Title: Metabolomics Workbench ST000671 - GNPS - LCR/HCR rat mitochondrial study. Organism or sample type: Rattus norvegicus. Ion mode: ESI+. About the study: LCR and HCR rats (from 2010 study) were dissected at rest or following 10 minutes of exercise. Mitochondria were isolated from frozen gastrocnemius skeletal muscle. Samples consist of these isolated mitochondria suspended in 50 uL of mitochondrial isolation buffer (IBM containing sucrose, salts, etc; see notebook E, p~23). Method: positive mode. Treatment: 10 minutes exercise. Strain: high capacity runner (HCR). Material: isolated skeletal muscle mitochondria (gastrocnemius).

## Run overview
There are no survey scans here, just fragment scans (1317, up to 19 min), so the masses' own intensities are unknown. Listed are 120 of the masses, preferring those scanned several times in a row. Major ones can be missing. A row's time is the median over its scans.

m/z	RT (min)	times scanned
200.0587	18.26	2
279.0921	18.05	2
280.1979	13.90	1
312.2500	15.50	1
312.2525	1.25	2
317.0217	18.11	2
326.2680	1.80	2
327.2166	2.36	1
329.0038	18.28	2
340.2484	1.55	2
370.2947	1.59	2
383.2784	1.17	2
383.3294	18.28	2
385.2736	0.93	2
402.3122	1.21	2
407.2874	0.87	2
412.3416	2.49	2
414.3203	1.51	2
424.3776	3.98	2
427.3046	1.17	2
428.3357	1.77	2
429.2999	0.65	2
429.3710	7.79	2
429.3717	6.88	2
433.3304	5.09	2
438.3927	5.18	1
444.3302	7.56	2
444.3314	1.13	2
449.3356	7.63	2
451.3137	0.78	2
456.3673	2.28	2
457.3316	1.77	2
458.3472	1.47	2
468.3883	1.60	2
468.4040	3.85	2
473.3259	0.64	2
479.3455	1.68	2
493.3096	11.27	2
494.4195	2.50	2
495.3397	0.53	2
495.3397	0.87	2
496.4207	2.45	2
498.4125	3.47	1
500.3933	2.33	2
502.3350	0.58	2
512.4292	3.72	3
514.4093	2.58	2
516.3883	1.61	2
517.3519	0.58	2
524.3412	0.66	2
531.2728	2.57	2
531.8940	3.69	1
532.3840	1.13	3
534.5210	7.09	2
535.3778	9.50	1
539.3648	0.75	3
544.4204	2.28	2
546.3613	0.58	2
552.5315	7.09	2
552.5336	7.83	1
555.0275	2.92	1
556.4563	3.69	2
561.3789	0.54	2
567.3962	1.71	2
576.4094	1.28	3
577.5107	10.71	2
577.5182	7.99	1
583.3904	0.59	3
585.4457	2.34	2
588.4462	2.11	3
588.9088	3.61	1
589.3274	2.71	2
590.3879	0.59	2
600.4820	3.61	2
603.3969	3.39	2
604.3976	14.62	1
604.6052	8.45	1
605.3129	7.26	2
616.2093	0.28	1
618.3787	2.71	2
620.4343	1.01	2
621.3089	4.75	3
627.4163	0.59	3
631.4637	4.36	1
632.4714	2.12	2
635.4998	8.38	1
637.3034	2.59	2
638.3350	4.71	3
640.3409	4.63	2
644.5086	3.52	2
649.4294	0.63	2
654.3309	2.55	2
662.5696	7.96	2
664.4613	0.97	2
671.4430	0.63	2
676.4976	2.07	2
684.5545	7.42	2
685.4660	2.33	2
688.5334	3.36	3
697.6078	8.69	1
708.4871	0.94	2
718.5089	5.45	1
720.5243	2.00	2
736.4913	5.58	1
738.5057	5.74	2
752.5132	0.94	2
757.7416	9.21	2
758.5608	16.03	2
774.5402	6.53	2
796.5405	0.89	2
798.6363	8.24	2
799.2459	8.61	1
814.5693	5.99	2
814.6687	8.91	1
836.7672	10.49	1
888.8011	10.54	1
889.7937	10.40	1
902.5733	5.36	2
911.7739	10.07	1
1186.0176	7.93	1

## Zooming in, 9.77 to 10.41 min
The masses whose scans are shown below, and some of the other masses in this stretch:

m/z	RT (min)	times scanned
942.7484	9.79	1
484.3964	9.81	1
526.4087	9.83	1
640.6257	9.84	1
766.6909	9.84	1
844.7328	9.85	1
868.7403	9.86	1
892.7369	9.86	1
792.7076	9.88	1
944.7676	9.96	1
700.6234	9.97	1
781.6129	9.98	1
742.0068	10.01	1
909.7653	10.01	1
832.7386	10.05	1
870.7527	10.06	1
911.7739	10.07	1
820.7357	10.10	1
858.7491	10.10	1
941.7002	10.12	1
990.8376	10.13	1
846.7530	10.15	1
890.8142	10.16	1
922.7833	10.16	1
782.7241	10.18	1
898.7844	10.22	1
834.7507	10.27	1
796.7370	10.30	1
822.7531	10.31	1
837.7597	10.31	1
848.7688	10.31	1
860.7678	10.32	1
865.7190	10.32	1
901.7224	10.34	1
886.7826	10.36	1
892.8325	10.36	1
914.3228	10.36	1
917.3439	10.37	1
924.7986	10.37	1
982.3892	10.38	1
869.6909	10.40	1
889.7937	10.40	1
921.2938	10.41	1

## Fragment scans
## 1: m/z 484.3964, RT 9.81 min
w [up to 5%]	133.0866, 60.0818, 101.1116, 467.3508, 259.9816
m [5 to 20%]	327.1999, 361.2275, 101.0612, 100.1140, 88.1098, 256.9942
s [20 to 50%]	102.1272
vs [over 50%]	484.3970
By mass alone: 102.1272 C6H16N+, 60.0818 C3H10N+.

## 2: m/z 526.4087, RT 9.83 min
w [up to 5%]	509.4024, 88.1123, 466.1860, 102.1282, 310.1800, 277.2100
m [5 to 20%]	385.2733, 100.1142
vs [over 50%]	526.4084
By mass alone: 102.1282 C6H16N+, 88.1123 C5H14N+.

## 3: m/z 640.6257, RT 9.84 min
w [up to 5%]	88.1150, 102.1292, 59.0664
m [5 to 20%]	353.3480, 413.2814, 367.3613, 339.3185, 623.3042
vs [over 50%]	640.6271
Best ion formula, uncertain: C40H82NO4+. A better scan would help confirm this.

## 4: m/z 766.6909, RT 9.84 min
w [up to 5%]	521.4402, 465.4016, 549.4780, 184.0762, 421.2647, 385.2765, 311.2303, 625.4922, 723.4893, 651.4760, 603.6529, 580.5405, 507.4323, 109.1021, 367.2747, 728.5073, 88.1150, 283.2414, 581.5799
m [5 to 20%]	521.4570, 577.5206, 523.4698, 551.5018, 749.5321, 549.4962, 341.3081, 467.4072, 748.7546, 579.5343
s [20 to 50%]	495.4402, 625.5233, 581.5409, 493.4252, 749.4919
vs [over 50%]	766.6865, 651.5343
Best ion formula, uncertain: C47H92NO6+. Confidence 0.74.
Assigned peaks: 766.6865 = C47H92NO6+ precursor | 579.5343 = C37H71O4+ | 577.5206 = C37H69O4+ | 551.5018 = C35H67O4+ | 523.4698 = C33H63O4+ | 521.4570 = C33H61O4+ | 495.4402 = C31H59O4+ | 493.4252 = C31H57O4+ | 467.4072 = C29H55O4+ | 341.3081 = C24H39N+• | 184.0762 = C12H10NO+

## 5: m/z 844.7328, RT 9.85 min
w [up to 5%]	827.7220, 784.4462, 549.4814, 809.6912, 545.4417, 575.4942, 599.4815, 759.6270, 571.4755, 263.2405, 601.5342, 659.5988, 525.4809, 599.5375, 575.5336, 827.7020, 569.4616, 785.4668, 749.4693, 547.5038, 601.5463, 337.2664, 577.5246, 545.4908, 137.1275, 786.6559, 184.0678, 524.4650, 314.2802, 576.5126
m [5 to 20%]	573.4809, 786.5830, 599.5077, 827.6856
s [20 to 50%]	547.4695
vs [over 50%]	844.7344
The ion is C53H98NO6+.

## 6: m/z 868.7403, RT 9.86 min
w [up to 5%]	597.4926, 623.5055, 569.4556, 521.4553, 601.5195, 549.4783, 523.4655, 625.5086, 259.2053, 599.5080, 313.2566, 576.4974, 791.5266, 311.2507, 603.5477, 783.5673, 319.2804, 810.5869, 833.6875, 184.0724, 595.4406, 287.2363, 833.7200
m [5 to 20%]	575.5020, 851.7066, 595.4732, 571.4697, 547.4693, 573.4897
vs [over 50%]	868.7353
The ion is C55H98NO6+. Confidence 1.00.
Assigned peaks: 868.7353 = C55H98NO6+ precursor | 851.7066 = C55H95O6+ (NH3 lost) | 625.5086 = C40H67NO4+• | 623.5055 = C41H67O4+ | 603.5477 = C43H71O+ | 601.5195 = C39H69O4+ | 595.4732 = C39H63O4+ | 576.4974 = C36H66NO4+ | 575.5020 = C37H67O4+ | 573.4897 = C37H65O4+ | 571.4697 = C37H63O4+ | 569.4556 = C37H61O4+ | 549.4783 = C34H63NO4+• | 547.4693 = C35H63O4+ | 521.4553 = C33H61O4+ | 287.2363 = C20H31O+ | 259.2053 = C18H27O+

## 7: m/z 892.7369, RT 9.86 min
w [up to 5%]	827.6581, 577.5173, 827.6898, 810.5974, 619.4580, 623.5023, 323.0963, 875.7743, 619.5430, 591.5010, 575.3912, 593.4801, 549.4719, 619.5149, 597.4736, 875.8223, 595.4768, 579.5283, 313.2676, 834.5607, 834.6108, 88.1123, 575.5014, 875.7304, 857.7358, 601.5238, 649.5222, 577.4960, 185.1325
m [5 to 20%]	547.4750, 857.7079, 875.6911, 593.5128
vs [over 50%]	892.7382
Best ion formula, uncertain: C57H98NO6+. Confidence 0.84.
Assigned peaks: 892.7382 = C57H98NO6+ precursor | 827.6898 = C56H91O4+ | 649.5222 = C43H69O4+ | 623.5023 = C41H67O4+ | 619.5430 = C43H71O2+ | 619.5149 = C38H69NO5+• | 619.4580 = C40H61NO4+• | 597.4736 = C38H63NO4+• | 593.5128 = C37H69O5+ | 577.5173 = C37H69O4+ | 575.5014 = C37H67O4+ | 549.4719 = C34H63NO4+•

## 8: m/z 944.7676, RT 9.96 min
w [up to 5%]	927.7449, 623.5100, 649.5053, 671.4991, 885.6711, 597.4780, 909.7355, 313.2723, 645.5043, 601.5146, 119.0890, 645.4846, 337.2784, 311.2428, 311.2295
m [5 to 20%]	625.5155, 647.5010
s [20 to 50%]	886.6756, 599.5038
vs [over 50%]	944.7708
Lipid: TG 58:10 (C61H98O6, [M+NH4]+).
Assigned peaks: 944.7708 = C61H102NO6+ precursor | 927.7449 = C61H99O6+ (NH3 lost) | 909.7355 = C61H97O5+ (H2O + NH3 lost) | 671.4991 = C45H67O4+ | 649.5053 = C42H67NO4+• | 647.5010 = C43H67O4+ | 625.5155 = C41H69O4+ | 599.5038 = C39H67O4+ | 313.2723 = C19H37O3+

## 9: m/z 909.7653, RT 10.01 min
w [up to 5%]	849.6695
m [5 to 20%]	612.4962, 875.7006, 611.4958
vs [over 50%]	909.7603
Best ion formula, uncertain: C57H101N2O6+. This ion alone may not settle the call. Confidence 0.56.
Assigned peaks: 909.7603 = C57H101N2O6+ precursor | 612.4962 = C39H66NO4+ | 611.4958 = C35H67N2O6+

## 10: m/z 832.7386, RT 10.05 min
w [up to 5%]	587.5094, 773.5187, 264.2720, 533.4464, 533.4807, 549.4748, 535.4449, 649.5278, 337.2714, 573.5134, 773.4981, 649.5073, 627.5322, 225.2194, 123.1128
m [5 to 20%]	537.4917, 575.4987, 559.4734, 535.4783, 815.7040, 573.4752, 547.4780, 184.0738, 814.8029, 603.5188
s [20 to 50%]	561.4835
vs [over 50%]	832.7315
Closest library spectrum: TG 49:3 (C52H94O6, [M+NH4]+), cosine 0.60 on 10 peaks; too weak to name it. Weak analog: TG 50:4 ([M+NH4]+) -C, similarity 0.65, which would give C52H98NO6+.

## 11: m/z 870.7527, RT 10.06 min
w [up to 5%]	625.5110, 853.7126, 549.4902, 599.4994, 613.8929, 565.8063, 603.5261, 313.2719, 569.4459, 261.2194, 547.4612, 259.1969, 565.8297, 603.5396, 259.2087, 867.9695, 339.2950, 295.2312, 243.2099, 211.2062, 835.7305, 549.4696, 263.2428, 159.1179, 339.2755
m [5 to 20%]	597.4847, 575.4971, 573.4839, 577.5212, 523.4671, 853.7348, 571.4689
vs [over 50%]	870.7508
The ion is C55H100NO6+. Confidence 0.98. Likely class: Glycerolipids.
Assigned peaks: 870.7508 = C55H100NO6+ precursor | 599.4994 = C39H67O4+ | 597.4847 = C39H65O4+ | 573.4839 = C37H65O4+ | 571.4689 = C37H63O4+ | 569.4459 = C36H59NO4+• | 313.2719 = C19H37O3+ | 261.2194 = C18H29O+ | 243.2099 = C18H27+ | 211.2062 = C14H27O+

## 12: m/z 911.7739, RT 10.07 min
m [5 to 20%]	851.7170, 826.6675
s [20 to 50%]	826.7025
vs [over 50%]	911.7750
Best ion formula, uncertain: C57H103N2O6+. This ion alone may not settle the call. Confidence 0.68.
Assigned peaks: 911.7750 = C57H103N2O6+ precursor | 826.7025 = C56H92NO3+

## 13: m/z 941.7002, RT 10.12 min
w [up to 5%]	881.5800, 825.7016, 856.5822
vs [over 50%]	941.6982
Best ion formula, uncertain: C59H98KO6+. This ion alone may not settle the call.

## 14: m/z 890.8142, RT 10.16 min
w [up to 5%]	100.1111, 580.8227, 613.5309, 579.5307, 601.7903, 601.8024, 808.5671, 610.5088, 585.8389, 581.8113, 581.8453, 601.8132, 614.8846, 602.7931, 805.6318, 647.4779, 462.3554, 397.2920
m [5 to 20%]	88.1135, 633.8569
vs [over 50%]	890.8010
Best ion formula, uncertain: C56H108NO6+.

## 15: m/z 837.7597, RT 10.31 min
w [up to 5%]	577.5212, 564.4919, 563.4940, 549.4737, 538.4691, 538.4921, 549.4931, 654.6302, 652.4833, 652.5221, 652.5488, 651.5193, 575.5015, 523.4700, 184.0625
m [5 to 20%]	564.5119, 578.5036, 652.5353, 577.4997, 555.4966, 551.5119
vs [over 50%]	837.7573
Best ion formula, uncertain: C51H101N2O6+. This ion alone may not settle the call. Confidence 0.81.
Assigned peaks: 837.7573 = C51H101N2O6+ precursor | 652.5488 = C39H74NO6+ | 578.5036 = C35H66N2O4+• | 577.5212 = C37H69O4+ | 575.5015 = C32H67N2O6+ | 563.4940 = C35H65NO4+• | 555.4966 = C34H67O5+ | 551.5119 = C34H67N2O3+ | 549.4737 = C34H63NO4+• | 523.4700 = C33H63O4+

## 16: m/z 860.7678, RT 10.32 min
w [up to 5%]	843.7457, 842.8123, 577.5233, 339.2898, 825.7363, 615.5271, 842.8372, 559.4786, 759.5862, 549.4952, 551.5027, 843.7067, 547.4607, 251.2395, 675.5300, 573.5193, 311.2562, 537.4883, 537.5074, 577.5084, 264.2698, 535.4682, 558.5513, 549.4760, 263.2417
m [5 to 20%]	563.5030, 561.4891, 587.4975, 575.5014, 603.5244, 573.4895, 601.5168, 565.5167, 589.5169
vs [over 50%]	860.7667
The ion is C54H102NO6+. Confidence 1.00.
Assigned peaks: 860.7667 = C54H102NO6+ precursor | 843.7457 = C54H99O6+ (NH3 lost) | 825.7363 = C54H97O5+ (H2O + NH3 lost) | 603.5244 = C38H69NO4+• | 601.5168 = C39H69O4+ | 589.5169 = C38H69O4+ | 575.5014 = C37H67O4+ | 573.5193 = C38H69O3+ | 573.4895 = C37H65O4+ | 565.5167 = C36H69O4+ | 563.5030 = C36H67O4+ | 561.4891 = C36H65O4+ | 551.5027 = C35H67O4+ | 537.4883 = C34H65O4+ | 535.4682 = C34H63O4+ | 339.2898 = C21H39O3+ | 311.2562 = C19H35O3+ | 264.2698 = C18H34N+

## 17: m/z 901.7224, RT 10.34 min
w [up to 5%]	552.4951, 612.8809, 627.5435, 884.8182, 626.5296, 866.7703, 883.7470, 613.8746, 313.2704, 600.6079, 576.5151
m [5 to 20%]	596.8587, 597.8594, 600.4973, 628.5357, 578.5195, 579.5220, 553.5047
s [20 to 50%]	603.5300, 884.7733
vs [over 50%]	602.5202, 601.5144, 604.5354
Best ion formula, uncertain: C57H98NaO6+.
Assigned peaks: 627.5435 = C43H72NaO+

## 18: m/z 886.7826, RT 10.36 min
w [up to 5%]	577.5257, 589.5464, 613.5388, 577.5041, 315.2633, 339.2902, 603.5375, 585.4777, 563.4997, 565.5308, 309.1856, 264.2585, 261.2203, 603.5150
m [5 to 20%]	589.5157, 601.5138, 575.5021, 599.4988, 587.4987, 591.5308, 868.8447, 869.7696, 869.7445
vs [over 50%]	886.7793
The ion is C56H104NO6+. Confidence 1.00.
Assigned peaks: 886.7793 = C56H104NO6+ precursor | 613.5388 = C37H73O6+ | 603.5375 = C39H71O4+ | 601.5138 = C39H69O4+ | 599.4988 = C39H67O4+ | 591.5308 = C38H71O4+ | 589.5464 = C38H71NO3+• | 589.5157 = C38H69O4+ | 587.4987 = C38H67O4+ | 575.5021 = C37H67O4+ | 565.5308 = C40H69O+ | 563.4997 = C36H67O4+ | 339.2902 = C21H39O3+ | 309.1856 = C21H25O2+

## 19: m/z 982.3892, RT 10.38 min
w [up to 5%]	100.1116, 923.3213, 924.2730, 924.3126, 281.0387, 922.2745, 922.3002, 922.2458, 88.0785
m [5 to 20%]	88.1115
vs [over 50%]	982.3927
Losses from the precursor: C3H9N to 923.3213. By mass alone: 100.1116 C6H14N+, 88.1115 C5H14N+.

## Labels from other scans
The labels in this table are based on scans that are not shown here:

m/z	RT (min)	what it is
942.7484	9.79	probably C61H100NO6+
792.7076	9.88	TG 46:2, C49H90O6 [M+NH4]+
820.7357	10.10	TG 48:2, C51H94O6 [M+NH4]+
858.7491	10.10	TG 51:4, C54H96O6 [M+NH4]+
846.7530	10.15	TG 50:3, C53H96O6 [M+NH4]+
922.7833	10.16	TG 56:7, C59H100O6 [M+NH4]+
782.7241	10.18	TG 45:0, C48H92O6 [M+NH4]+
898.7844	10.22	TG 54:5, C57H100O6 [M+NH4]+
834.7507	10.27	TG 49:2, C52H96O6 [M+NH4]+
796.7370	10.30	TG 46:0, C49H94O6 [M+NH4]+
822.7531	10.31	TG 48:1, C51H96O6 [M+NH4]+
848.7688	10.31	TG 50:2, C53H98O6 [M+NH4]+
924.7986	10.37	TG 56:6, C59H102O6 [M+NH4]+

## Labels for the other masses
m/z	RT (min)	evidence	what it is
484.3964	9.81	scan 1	not assigned
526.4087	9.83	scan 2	not assigned
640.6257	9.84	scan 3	tentatively C40H82NO4+
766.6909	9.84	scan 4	tentatively C47H92NO6+
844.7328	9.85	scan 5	probably C53H98NO6+
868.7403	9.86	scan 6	C55H98NO6+
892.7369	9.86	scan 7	tentatively C57H98NO6+
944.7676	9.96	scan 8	TG 58:10, C61H98O6 [M+NH4]+
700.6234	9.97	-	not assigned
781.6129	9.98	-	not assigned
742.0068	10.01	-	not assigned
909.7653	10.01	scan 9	tentatively C57H101N2O6+
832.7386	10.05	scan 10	not assigned
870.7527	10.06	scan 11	C55H100NO6+
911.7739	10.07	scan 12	tentatively C57H103N2O6+
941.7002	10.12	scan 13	tentatively C59H98KO6+
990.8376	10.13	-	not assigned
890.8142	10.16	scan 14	tentatively C56H108NO6+
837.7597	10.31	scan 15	tentatively C51H101N2O6+
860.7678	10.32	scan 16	C54H102NO6+
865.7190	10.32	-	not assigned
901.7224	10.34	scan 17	tentatively C57H98NaO6+
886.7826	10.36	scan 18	C56H104NO6+
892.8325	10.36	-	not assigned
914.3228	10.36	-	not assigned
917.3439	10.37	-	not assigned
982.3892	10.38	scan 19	not assigned
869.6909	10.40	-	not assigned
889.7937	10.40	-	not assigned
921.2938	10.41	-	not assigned